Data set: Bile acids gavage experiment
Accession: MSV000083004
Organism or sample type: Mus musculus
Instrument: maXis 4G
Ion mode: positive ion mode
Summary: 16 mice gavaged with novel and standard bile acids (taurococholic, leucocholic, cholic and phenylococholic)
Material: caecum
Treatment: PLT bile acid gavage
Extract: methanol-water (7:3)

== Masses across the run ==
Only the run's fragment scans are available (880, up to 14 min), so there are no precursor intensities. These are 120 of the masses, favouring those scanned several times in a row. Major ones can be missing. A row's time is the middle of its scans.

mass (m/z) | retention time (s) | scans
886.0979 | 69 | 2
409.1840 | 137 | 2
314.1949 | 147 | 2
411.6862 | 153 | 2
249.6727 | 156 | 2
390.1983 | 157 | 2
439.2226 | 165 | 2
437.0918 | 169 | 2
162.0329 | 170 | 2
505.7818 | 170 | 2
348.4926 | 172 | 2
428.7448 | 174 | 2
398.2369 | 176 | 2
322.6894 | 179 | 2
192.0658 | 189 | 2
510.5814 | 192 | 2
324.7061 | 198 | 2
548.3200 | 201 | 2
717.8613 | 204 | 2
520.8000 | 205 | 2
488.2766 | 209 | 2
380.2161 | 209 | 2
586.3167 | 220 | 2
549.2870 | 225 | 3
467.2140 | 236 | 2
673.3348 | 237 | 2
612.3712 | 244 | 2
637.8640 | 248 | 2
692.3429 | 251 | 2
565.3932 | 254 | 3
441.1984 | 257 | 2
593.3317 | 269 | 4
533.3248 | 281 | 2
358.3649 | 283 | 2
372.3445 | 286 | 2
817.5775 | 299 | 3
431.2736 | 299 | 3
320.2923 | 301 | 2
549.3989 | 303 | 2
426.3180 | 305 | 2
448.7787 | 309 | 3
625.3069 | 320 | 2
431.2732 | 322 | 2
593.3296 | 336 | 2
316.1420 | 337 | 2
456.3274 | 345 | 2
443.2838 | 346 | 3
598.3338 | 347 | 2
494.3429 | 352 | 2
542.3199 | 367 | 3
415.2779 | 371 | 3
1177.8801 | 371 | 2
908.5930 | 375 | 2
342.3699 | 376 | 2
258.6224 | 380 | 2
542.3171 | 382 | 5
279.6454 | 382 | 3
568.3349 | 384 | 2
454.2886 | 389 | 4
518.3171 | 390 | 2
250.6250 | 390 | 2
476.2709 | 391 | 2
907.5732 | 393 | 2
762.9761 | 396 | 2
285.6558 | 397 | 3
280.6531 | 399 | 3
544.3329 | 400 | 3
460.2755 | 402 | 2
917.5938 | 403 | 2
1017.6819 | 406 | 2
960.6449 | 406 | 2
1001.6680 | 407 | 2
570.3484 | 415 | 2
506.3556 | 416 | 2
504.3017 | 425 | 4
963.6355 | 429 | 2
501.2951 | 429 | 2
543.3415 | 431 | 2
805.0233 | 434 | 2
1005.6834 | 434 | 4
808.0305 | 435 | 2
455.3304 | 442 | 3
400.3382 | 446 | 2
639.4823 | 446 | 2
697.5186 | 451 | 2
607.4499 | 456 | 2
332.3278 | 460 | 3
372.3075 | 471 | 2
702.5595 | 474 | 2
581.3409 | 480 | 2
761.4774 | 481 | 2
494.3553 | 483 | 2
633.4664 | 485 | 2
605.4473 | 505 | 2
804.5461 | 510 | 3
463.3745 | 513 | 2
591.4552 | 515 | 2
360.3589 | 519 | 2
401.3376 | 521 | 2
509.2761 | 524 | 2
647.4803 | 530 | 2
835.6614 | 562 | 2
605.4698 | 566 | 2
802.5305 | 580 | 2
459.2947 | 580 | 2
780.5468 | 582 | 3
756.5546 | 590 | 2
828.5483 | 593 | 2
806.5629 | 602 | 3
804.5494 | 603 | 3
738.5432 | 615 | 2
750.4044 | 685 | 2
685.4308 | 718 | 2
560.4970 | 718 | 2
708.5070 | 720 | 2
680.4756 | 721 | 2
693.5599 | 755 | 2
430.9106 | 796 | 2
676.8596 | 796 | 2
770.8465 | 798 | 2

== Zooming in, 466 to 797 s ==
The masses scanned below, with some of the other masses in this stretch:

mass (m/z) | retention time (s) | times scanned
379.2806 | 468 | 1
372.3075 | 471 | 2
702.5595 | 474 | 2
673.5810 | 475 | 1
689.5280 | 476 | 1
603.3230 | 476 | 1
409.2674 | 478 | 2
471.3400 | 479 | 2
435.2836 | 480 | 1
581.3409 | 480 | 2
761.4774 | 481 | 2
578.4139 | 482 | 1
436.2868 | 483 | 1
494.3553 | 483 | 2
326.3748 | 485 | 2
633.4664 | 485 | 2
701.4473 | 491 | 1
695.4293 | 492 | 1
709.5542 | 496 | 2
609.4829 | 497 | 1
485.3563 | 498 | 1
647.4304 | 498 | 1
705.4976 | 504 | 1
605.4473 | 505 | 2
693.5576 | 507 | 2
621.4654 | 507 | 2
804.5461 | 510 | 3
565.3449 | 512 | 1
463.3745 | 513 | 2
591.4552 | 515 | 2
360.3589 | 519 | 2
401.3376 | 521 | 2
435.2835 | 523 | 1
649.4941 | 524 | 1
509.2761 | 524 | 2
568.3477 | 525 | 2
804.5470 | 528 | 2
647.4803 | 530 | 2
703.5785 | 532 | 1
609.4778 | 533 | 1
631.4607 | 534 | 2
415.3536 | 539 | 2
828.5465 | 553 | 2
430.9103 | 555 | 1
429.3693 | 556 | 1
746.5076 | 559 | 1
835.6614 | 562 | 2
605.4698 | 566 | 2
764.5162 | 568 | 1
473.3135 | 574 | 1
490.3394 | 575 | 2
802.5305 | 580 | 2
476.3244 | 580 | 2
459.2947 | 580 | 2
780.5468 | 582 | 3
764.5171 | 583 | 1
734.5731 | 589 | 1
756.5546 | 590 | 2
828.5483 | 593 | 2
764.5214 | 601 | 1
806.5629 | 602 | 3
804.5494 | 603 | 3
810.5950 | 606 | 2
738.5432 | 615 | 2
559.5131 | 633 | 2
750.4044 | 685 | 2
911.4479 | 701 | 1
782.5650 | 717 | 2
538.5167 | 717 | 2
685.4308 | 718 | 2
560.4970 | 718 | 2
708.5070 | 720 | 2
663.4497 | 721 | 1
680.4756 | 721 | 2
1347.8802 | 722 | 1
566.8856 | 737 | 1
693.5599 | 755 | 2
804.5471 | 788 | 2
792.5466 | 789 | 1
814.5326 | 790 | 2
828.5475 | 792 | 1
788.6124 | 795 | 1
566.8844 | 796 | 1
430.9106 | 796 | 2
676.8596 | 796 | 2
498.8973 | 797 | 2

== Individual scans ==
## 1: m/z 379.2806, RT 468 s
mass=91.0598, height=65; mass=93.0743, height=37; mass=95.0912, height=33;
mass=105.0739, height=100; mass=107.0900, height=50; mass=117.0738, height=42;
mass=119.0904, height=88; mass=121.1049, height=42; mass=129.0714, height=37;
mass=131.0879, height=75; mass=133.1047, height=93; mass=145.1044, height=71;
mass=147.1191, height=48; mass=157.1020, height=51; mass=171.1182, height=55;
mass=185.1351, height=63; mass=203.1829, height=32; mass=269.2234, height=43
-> Ion formula probably C23H39O4+. This ion alone may not settle the call. Much of the strong signal is not assigned to this ion.

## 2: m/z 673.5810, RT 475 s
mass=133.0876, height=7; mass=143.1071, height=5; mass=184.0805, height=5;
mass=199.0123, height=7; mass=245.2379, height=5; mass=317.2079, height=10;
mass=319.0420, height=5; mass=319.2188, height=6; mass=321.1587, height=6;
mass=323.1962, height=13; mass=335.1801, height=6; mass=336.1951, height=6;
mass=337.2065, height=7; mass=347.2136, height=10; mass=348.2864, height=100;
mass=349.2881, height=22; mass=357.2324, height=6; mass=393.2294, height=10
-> Ion formula C40H78N2NaO4+; adduct and structure open. A better scan would help confirm this.

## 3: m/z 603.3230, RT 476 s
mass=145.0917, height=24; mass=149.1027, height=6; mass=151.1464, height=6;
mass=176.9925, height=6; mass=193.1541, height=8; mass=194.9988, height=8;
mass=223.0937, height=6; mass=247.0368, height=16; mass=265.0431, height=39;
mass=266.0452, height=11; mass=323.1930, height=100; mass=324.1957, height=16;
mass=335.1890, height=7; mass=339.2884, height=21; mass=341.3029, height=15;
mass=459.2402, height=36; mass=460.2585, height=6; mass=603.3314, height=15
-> Ion formula probably C28H53NaO10P+. A better scan would help confirm this.

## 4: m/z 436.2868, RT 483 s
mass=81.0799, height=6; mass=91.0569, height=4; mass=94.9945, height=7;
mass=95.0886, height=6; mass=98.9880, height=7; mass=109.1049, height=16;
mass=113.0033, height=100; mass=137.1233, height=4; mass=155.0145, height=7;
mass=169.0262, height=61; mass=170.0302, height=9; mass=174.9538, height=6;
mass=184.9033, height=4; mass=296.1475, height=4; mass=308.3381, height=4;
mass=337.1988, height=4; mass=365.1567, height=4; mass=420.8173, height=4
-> Ion formula probably C25H42NO3S+. A better scan would help confirm this. Much of the strong signal is not assigned to this ion.

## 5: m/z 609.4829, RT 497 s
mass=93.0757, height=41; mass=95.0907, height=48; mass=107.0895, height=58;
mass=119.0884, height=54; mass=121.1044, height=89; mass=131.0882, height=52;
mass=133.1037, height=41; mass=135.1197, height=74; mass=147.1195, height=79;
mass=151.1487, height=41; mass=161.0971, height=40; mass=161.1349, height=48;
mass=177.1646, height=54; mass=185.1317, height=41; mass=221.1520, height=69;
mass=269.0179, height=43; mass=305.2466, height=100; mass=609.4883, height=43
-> Ion formula probably C40H65O4+. A better scan would help confirm this. Much of the strong signal is not assigned to this ion.

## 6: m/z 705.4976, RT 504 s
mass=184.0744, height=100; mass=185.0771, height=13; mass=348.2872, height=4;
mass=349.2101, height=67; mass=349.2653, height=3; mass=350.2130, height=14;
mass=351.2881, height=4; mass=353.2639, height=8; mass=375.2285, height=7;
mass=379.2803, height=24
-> Tentative formulas, best first: C40H69N2O8+, score 0.25.

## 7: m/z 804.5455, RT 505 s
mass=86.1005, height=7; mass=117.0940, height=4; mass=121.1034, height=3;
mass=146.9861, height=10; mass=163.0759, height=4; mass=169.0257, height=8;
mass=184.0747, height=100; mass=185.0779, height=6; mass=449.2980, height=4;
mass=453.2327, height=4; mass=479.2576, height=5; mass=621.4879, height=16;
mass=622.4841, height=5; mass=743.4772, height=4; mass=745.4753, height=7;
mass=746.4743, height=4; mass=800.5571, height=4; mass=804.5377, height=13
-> C46H79NO8P+; most likely C46H78NO8P as [M+H]+. No structure assigned. Estimated probability 0.98.
Peaks: m/z 163.0759 C10H11O2+; m/z 169.0257 C4H10O5P+; m/z 184.0747 C5H15NO4P+; m/z 479.2576 C26H40O6P+; m/z 746.4743 C42H69NO8P+

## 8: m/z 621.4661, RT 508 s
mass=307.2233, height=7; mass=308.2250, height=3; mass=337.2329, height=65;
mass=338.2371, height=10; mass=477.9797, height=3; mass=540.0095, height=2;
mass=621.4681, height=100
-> Ion formula probably C35H66NaO7+. A better scan would help confirm this.

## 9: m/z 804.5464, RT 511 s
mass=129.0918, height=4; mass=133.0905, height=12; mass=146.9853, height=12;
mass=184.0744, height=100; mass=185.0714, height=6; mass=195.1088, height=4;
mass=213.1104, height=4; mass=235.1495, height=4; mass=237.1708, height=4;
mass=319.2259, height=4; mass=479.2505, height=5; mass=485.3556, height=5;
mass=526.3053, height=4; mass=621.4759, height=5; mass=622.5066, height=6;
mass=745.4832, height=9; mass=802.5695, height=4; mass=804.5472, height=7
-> C46H79NO8P+; most likely C46H78NO8P as [M+H]+. No structure assigned. Estimated probability 0.95.
Peaks: m/z 146.9853 C4H4O4P+; m/z 184.0744 C5H15NO4P+; m/z 745.4832 C43H70O8P+; m/z 804.5472 C46H79NO8P+ precursor

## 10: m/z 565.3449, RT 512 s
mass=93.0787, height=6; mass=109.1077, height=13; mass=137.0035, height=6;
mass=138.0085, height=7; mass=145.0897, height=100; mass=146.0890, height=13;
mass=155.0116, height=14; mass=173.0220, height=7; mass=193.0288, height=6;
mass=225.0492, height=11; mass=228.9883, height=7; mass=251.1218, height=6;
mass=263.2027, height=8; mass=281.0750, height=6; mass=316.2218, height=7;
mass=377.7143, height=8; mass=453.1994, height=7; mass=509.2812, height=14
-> Ion formula probably C28H54O9P+. A better scan would help confirm this. Much of the strong signal is not assigned to this ion.

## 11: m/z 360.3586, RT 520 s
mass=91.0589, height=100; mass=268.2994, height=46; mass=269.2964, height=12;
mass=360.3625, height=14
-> Ion formula C25H46N+; adduct and structure open. A better scan would help confirm this. Much of the strong signal is not assigned to this ion.

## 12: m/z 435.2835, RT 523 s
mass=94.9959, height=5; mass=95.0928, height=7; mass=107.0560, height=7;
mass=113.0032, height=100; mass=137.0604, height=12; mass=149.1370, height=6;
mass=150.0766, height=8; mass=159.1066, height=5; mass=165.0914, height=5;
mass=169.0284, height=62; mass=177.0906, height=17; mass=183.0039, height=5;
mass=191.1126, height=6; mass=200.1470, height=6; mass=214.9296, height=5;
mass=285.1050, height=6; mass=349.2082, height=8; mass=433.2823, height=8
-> Ion formula C22H44O6P+; adduct and structure open. A better scan would help confirm this. Much of the strong signal is not assigned to this ion.

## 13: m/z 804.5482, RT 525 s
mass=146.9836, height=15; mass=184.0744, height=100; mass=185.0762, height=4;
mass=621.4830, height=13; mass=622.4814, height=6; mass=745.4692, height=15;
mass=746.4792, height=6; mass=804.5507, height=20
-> Lipid PC 38:7 (C46H78NO8P, [M+H]+); chains and positions are not fixed. Estimated probability 0.90.
Peaks: m/z 184.0744 C5H15NO4P+; m/z 622.4814 C33H69NO7P+; m/z 746.4792 C42H69NO8P+; m/z 804.5507 C46H79NO8P+ precursor

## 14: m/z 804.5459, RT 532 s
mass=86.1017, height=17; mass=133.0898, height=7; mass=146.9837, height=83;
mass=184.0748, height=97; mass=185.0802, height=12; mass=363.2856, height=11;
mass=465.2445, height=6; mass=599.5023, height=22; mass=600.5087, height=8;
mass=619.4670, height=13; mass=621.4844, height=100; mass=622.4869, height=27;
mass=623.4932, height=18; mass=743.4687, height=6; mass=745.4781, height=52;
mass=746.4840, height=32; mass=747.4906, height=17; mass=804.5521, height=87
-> Ion formula C44H80NNaO8P+; adduct and structure open. Estimated probability 0.98.
Peaks: m/z 146.9837 C4H4O4P+; m/z 745.4781 C41H71NaO8P+; m/z 804.5521 C44H80NNaO8P+ precursor

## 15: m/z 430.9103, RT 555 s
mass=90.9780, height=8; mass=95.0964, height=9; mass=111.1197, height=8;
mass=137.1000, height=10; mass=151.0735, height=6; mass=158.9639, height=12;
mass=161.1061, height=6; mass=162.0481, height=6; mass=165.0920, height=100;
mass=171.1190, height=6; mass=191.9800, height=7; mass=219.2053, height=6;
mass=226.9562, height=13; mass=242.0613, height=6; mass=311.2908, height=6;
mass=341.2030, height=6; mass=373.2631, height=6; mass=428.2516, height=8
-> Likely salt cluster ion. A better scan would help confirm this. Estimated probability 0.83.

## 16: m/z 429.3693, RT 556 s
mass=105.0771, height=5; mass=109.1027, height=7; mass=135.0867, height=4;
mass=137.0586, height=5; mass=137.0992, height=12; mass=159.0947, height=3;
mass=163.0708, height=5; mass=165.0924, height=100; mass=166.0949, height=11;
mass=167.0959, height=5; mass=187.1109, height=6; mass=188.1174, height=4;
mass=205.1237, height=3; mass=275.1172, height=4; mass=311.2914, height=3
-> C29H49O2+; most likely C29H48O2 as [M+H]+. No structure assigned. A better scan would help confirm this. Estimated probability 0.72.
Structure candidates, most likely first: Cc1c(C)c2c(c(C)c1O)CCC(C)(C=CCC(C)CCCC(C)CCCC(C)C)O2 as [M+H]+ (11%); Cc1c(C)c2c(c(C)c1O)CCC(C)(CCCC(C)CCCC(C)CCCC(C)(C)O)O2 as [M+H-H2O]+ (6%); 13-hydroxy-alpha-tocopherol, Cc1c(C)c2c(c(C)c1O)CCC(C)(CCCC(C)CCCC(C)CCCC(C)CO)O2 as [M+H-H2O]+ (3%); not listed (80%)
Peaks: m/z 165.0924 C10H13O2+

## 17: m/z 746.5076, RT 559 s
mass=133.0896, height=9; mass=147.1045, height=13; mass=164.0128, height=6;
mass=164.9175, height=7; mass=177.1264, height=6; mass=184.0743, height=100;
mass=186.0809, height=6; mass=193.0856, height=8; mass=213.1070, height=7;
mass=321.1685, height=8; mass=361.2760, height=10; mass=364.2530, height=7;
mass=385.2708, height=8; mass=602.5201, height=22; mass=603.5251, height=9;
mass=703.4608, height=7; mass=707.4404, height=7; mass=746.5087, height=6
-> Precursor ion composition C43H73NO7P+; no structure assigned.
Peaks: m/z 147.1045 C10H13N+•; m/z 184.0743 C5H15NO4P+; m/z 193.0856 C11H13O3+; m/z 361.2760 C23H37O3+; m/z 385.2708 C18H42O6P+; m/z 746.5087 C43H73NO7P+ precursor

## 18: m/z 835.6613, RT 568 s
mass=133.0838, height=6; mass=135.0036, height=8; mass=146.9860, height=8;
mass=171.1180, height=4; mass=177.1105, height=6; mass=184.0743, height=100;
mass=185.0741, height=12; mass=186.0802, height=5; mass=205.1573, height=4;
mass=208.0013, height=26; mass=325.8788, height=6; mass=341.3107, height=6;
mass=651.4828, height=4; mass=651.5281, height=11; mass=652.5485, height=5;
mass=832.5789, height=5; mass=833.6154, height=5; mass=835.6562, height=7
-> C49H92N2O6P+; most likely C49H91N2O6P as [M+H]+. No structure assigned. Estimated probability 0.79.
Peaks: m/z 171.1180 C13H15+; m/z 184.0743 C5H15NO4P+; m/z 208.0013 C5H7NO6P+

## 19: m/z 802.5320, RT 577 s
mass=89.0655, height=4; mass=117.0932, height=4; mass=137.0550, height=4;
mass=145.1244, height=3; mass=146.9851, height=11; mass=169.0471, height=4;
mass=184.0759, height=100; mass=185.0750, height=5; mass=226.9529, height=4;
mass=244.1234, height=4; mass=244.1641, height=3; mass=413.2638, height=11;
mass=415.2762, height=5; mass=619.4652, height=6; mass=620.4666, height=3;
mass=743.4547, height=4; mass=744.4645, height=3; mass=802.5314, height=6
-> Likely the lipid PC 38:8 (C46H76NO8P, [M+H]+). Estimated probability 0.89.
Peaks: m/z 146.9851 C4H4O4P+; m/z 184.0759 C12H10NO+; m/z 802.5314 C46H77NO8P+ precursor

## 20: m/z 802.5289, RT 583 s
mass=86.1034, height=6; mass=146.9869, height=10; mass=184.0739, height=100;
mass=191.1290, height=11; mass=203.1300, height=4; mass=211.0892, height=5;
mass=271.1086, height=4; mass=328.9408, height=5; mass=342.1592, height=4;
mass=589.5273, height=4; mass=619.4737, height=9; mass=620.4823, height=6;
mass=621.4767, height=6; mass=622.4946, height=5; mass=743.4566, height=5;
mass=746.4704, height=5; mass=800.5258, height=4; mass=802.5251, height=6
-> Ion formula C44H78NNaO8P+; adduct and structure open. Estimated probability 0.96. Class: Glycerophospholipids. This ion alone may not settle the call.
Peaks: m/z 191.1290 C9H19O4+; m/z 271.1086 C11H21NaO4P+

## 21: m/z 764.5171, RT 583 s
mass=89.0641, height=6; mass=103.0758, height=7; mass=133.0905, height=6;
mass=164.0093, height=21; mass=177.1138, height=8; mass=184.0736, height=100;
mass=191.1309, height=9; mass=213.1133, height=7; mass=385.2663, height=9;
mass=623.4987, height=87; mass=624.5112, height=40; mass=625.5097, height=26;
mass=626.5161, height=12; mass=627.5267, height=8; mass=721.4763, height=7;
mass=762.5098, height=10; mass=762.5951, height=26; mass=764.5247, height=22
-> Ion formula C43H75NO8P+; adduct and structure open. Estimated probability 0.96.
Peaks: m/z 103.0758 C5H11O2+; m/z 184.0736 C5H15NO4P+; m/z 213.1133 C11H17O4+; m/z 624.5112 C37H71NO4P+; m/z 764.5247 C43H75NO8P+ precursor

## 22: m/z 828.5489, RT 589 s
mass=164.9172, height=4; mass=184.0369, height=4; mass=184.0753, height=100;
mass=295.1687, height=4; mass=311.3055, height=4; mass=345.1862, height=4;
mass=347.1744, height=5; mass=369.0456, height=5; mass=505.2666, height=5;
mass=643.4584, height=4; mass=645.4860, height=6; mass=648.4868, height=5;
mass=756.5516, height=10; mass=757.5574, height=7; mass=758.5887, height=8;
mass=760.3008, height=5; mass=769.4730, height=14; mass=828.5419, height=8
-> Fragments are those of a phosphatidylcholine. Mass fits PC 40:9, C48H78NO8P, as [M+H]+.
Peaks: m/z 184.0369 C4H11NO5P+; m/z 184.0753 C12H10NO+; m/z 345.1862 C24H25O2+; m/z 645.4860 C36H70O7P+; m/z 757.5574 C46H78O6P+

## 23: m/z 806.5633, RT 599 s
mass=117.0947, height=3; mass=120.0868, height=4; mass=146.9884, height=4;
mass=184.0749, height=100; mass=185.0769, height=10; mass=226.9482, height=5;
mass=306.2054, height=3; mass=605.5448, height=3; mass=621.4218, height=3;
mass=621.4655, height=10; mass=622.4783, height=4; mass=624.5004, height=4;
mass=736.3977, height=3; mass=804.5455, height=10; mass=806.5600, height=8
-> PC 38:6, C46H80NO8P, [M+H]+; phosphatidylcholine by its class-specific fragments.
Peaks: m/z 621.4655 C37H66O5P+

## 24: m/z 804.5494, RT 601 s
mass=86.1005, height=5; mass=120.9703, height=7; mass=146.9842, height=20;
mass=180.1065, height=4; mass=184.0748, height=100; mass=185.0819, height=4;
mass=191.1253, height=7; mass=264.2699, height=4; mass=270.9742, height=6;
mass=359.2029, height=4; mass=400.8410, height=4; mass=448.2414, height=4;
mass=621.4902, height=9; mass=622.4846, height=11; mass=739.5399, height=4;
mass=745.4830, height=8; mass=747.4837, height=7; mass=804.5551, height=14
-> Likely the lipid PC 38:7 (C46H78NO8P, [M+H]+). Estimated probability 0.87.
Peaks: m/z 146.9842 C4H4O4P+; m/z 184.0748 C5H15NO4P+; m/z 264.2699 C18H34N+; m/z 359.2029 C25H27O2+; m/z 745.4830 C43H70O8P+; m/z 804.5551 C46H79NO8P+ precursor

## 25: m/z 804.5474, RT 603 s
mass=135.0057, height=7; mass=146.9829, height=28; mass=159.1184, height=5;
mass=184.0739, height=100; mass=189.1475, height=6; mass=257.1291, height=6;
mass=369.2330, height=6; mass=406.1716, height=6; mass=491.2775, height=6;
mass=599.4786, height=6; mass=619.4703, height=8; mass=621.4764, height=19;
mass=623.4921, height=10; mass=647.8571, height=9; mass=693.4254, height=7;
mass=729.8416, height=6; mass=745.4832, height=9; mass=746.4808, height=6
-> C46H79NO8P+; most likely C46H78NO8P as [M+H]+. No structure assigned. Estimated probability 0.92.
Peaks: m/z 184.0739 C5H15NO4P+; m/z 491.2775 C24H44O8P+; m/z 619.4703 C34H68O7P+; m/z 745.4832 C43H70O8P+; m/z 746.4808 C42H69NO8P+

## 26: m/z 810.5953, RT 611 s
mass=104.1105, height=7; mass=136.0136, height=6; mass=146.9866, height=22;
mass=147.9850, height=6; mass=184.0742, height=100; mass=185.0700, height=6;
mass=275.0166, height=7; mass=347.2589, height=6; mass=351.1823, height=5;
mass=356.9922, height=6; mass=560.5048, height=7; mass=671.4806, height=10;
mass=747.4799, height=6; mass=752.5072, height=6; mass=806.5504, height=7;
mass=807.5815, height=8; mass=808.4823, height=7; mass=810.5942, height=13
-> C46H85NO8P+; most likely C46H84NO8P as [M+H]+. No structure assigned. Estimated probability 0.79.
Peaks: m/z 184.0742 C5H15NO4P+; m/z 347.2589 C22H35O3+; m/z 560.5048 C36H66NO3+; m/z 810.5942 C46H85NO8P+ precursor

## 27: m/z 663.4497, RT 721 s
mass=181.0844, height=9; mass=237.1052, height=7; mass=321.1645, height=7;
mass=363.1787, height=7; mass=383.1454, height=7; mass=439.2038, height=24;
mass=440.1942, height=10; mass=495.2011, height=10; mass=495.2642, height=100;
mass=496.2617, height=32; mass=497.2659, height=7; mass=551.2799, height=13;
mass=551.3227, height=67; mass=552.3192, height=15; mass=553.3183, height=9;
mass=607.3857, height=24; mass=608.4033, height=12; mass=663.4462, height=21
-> Ion formula C42H64O4P+; adduct and structure open. A better scan would help confirm this.

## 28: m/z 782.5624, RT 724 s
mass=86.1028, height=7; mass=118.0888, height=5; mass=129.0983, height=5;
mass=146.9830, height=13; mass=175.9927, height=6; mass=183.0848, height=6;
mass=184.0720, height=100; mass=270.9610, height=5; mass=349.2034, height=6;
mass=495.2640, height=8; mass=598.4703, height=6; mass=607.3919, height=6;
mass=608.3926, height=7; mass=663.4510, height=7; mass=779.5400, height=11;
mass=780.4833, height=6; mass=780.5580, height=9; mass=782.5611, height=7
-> Ion formula probably C44H81NO8P+.

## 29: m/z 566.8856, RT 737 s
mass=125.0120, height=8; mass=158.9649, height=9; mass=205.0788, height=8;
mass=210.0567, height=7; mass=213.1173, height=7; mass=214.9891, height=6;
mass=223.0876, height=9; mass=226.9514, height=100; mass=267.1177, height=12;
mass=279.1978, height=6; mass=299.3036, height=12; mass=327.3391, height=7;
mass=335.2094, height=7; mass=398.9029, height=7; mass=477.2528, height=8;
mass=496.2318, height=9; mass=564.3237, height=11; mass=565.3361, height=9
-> Likely salt cluster ion. A better scan would help confirm this. Estimated probability 0.69.

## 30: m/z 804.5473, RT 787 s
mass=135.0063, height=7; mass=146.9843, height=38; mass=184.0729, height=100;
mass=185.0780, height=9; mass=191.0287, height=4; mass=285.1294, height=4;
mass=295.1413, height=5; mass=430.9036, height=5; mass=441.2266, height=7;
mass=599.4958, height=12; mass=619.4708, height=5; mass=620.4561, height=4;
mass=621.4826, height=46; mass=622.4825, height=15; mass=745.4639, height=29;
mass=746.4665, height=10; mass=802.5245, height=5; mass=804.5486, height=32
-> C46H79NO8P+; most likely C46H78NO8P as [M+H]+. No structure assigned. Estimated probability 0.97. Class: Glycerophospholipids.
Peaks: m/z 146.9843 C4H4O4P+; m/z 184.0729 C5H15NO4P+; m/z 804.5486 C46H79NO8P+ precursor

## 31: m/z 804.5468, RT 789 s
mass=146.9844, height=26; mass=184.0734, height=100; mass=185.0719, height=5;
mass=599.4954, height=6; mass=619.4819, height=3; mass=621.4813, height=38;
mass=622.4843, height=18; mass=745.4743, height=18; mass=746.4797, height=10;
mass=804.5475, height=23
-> Ion formula C44H80NNaO8P+; adduct and structure open. Estimated probability 0.98.
Peaks: m/z 146.9844 C4H4O4P+; m/z 804.5475 C44H80NNaO8P+ precursor

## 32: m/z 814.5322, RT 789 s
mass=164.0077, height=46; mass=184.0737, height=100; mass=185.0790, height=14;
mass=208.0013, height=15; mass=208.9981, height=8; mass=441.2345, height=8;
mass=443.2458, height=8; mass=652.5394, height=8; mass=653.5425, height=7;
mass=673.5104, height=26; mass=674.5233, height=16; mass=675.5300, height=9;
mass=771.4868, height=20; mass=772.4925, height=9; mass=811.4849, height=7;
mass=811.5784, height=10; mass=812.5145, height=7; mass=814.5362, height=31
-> Ion formula C45H78NNaO8P+; adduct and structure open. Estimated probability 0.97. Class: Glycerophospholipids.
Peaks: m/z 164.0077 C6H5NaO4+•; m/z 208.9981 C7H7NaO4P+; m/z 771.4868 C42H71NNaO8P+•; m/z 814.5362 C45H78NNaO8P+ precursor

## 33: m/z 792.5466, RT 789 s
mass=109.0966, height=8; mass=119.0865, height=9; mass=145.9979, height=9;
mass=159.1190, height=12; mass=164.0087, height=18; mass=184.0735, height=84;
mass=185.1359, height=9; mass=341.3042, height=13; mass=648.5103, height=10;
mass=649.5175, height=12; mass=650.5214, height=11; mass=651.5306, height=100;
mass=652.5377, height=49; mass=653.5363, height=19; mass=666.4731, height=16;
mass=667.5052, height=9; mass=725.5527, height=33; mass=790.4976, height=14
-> Ion formula C45H79NO8P+; adduct and structure open. Estimated probability 0.98.
Peaks: m/z 119.0865 C9H11+; m/z 184.0735 C5H15NO4P+; m/z 649.5175 C36H74O7P+; m/z 667.5052 C39H72O6P+

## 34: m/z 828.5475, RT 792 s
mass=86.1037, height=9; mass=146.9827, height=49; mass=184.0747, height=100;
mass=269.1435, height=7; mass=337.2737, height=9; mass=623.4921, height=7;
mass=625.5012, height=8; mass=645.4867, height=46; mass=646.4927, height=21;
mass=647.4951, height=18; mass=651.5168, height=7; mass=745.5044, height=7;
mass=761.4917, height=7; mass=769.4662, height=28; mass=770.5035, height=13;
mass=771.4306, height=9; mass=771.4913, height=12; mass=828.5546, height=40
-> Likely the lipid PC 40:9 (C48H78NO8P, [M+H]+). Estimated probability 0.79.
Peaks: m/z 184.0747 C5H15NO4P+; m/z 337.2737 C21H37O3+; m/z 625.5012 C44H65O2+; m/z 651.5168 C46H67O2+; m/z 761.4917 C47H70O6P+; m/z 828.5546 C48H79NO8P+ precursor

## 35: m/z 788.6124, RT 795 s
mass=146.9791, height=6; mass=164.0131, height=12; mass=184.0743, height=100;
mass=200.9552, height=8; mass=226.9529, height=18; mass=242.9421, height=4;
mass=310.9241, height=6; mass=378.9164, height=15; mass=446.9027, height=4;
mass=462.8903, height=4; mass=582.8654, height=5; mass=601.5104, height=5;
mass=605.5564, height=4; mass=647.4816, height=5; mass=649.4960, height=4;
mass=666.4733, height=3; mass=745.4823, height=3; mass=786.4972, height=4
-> Tentatively the lipid PC 36:1 (C44H86NO8P, [M+H]+). A better scan would help confirm this. Estimated probability 0.69.
Peaks: m/z 184.0743 C5H15NO4P+

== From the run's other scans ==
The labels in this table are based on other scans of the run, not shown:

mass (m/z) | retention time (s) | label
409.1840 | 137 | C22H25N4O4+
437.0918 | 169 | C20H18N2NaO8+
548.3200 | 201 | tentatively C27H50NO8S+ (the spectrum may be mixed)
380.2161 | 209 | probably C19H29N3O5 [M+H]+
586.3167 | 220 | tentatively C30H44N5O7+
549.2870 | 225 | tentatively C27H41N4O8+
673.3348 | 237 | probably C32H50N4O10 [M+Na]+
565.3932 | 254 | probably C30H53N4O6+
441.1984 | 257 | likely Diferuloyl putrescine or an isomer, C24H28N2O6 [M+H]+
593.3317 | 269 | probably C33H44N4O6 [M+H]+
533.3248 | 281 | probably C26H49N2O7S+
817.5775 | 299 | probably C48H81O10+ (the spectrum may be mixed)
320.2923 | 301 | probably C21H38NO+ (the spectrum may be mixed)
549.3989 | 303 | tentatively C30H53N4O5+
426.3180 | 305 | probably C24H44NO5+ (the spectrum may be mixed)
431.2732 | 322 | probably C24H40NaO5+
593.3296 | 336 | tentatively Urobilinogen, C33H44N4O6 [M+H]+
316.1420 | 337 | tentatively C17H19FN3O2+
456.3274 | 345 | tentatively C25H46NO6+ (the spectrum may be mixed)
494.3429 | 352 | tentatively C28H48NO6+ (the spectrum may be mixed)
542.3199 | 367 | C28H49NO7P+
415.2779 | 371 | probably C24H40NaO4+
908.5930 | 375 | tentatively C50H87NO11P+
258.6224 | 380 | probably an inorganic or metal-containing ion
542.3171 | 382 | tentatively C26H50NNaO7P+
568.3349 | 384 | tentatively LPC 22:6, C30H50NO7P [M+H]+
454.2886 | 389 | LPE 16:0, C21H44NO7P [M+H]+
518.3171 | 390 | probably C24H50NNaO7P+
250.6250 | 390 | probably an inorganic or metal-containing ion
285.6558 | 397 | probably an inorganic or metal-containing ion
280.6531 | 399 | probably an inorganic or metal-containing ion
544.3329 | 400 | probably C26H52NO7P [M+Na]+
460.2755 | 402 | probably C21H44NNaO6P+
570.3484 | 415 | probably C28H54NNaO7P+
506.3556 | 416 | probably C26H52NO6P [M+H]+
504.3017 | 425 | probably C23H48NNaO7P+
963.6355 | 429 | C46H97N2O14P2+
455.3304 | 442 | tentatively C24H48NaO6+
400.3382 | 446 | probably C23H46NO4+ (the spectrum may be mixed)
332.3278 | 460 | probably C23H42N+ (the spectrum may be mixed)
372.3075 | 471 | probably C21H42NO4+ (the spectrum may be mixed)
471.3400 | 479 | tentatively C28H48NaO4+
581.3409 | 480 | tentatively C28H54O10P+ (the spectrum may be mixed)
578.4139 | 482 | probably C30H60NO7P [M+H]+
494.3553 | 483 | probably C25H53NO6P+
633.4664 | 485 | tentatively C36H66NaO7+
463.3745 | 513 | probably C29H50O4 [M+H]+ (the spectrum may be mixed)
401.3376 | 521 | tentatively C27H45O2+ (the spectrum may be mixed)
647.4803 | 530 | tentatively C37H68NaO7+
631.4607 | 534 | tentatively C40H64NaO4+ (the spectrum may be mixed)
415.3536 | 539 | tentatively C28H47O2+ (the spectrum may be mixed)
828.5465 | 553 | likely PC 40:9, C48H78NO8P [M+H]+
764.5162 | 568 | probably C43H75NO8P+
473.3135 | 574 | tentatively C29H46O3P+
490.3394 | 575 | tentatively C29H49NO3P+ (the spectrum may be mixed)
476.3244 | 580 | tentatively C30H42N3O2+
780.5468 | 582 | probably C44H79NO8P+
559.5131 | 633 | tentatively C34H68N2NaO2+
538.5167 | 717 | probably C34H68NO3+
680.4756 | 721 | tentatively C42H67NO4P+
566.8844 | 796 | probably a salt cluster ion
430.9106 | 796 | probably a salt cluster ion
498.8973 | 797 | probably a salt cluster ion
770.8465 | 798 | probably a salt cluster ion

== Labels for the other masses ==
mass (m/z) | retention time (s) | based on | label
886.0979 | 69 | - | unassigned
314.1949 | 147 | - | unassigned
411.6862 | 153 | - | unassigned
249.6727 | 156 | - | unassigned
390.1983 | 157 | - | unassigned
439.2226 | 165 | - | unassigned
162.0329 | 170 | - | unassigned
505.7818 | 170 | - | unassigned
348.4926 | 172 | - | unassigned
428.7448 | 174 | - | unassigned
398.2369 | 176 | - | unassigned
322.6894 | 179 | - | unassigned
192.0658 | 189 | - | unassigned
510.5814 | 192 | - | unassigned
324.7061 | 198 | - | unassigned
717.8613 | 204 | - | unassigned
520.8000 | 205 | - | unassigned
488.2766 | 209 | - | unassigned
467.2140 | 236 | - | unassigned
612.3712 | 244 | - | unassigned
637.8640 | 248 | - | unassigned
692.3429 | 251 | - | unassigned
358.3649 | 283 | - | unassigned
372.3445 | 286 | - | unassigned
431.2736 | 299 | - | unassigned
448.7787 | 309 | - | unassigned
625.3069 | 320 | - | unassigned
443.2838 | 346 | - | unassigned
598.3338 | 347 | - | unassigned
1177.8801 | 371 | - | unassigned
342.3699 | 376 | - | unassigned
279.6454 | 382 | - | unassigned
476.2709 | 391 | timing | probably [M+Na]+ of the molecule that gives 454.2886 (LPE 16:0)
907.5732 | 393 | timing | probably [2M+H]+ of the molecule that gives 454.2886 (LPE 16:0)
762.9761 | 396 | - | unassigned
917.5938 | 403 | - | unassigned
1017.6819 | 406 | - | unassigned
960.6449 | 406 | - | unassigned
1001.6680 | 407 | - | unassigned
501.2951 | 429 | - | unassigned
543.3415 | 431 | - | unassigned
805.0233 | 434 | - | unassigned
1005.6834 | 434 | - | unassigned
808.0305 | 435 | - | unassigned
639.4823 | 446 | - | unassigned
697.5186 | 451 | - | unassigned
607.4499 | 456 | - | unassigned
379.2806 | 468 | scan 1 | tentatively C23H39O4+ (the spectrum may be mixed)
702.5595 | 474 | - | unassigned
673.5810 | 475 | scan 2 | probably C40H78N2NaO4+
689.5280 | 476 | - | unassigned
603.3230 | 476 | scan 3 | tentatively C28H53NaO10P+
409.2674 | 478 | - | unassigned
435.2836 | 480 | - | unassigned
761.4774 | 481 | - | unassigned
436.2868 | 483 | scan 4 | tentatively C25H42NO3S+ (the spectrum may be mixed)
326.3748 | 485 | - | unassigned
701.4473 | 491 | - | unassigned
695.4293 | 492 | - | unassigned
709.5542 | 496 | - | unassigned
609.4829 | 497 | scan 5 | tentatively C40H65O4+ (the spectrum may be mixed)
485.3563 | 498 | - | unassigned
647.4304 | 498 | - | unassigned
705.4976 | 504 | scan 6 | unassigned
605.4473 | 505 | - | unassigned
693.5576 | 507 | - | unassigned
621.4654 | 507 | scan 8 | tentatively C35H66NaO7+
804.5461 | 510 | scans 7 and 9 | probably C46H78NO8P [M+H]+
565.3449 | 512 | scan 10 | tentatively C28H54O9P+ (the spectrum may be mixed)
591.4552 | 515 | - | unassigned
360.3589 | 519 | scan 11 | probably C25H46N+ (the spectrum may be mixed)
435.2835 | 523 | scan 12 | probably C22H44O6P+ (the spectrum may be mixed)
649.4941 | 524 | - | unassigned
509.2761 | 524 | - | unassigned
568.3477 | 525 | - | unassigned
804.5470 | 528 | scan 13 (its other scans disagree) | PC 38:7, C46H78NO8P [M+H]+
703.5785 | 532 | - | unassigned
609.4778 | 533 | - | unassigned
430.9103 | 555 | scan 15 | probably a salt cluster ion
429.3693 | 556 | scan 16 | probably C29H48O2 [M+H]+
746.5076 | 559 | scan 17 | C43H73NO7P+
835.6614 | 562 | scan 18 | probably C49H91N2O6P [M+H]+
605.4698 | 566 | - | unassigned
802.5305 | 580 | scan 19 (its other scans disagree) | likely PC 38:8, C46H76NO8P [M+H]+
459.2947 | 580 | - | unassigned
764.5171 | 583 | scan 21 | C43H75NO8P+
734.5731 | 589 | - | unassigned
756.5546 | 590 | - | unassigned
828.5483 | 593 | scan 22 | PC 40:9, C48H78NO8P [M+H]+
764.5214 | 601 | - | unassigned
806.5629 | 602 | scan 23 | PC 38:6, C46H80NO8P [M+H]+
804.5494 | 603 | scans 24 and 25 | likely PC 38:7, C46H78NO8P [M+H]+
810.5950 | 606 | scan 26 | probably C46H84NO8P [M+H]+
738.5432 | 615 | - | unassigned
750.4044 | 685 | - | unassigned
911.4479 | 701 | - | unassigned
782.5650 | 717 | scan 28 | tentatively C44H81NO8P+
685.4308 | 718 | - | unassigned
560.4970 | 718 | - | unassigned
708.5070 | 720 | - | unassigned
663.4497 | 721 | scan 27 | probably C42H64O4P+
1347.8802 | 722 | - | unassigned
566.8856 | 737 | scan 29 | probably a salt cluster ion
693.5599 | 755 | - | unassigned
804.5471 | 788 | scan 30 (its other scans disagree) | probably C46H78NO8P [M+H]+
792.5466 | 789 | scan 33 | C45H79NO8P+
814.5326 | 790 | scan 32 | C45H78NNaO8P+
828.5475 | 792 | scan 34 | likely PC 40:9, C48H78NO8P [M+H]+
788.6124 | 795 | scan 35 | tentatively PC 36:1, C44H86NO8P [M+H]+
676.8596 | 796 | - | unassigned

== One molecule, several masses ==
- At 389 s, 3 masses probably come from one molecule, LPE 16:0 (C21H44NO7P): 454.2886 [M+H]+, 476.2709 [M+Na]+ and 907.5732 [2M+H]+.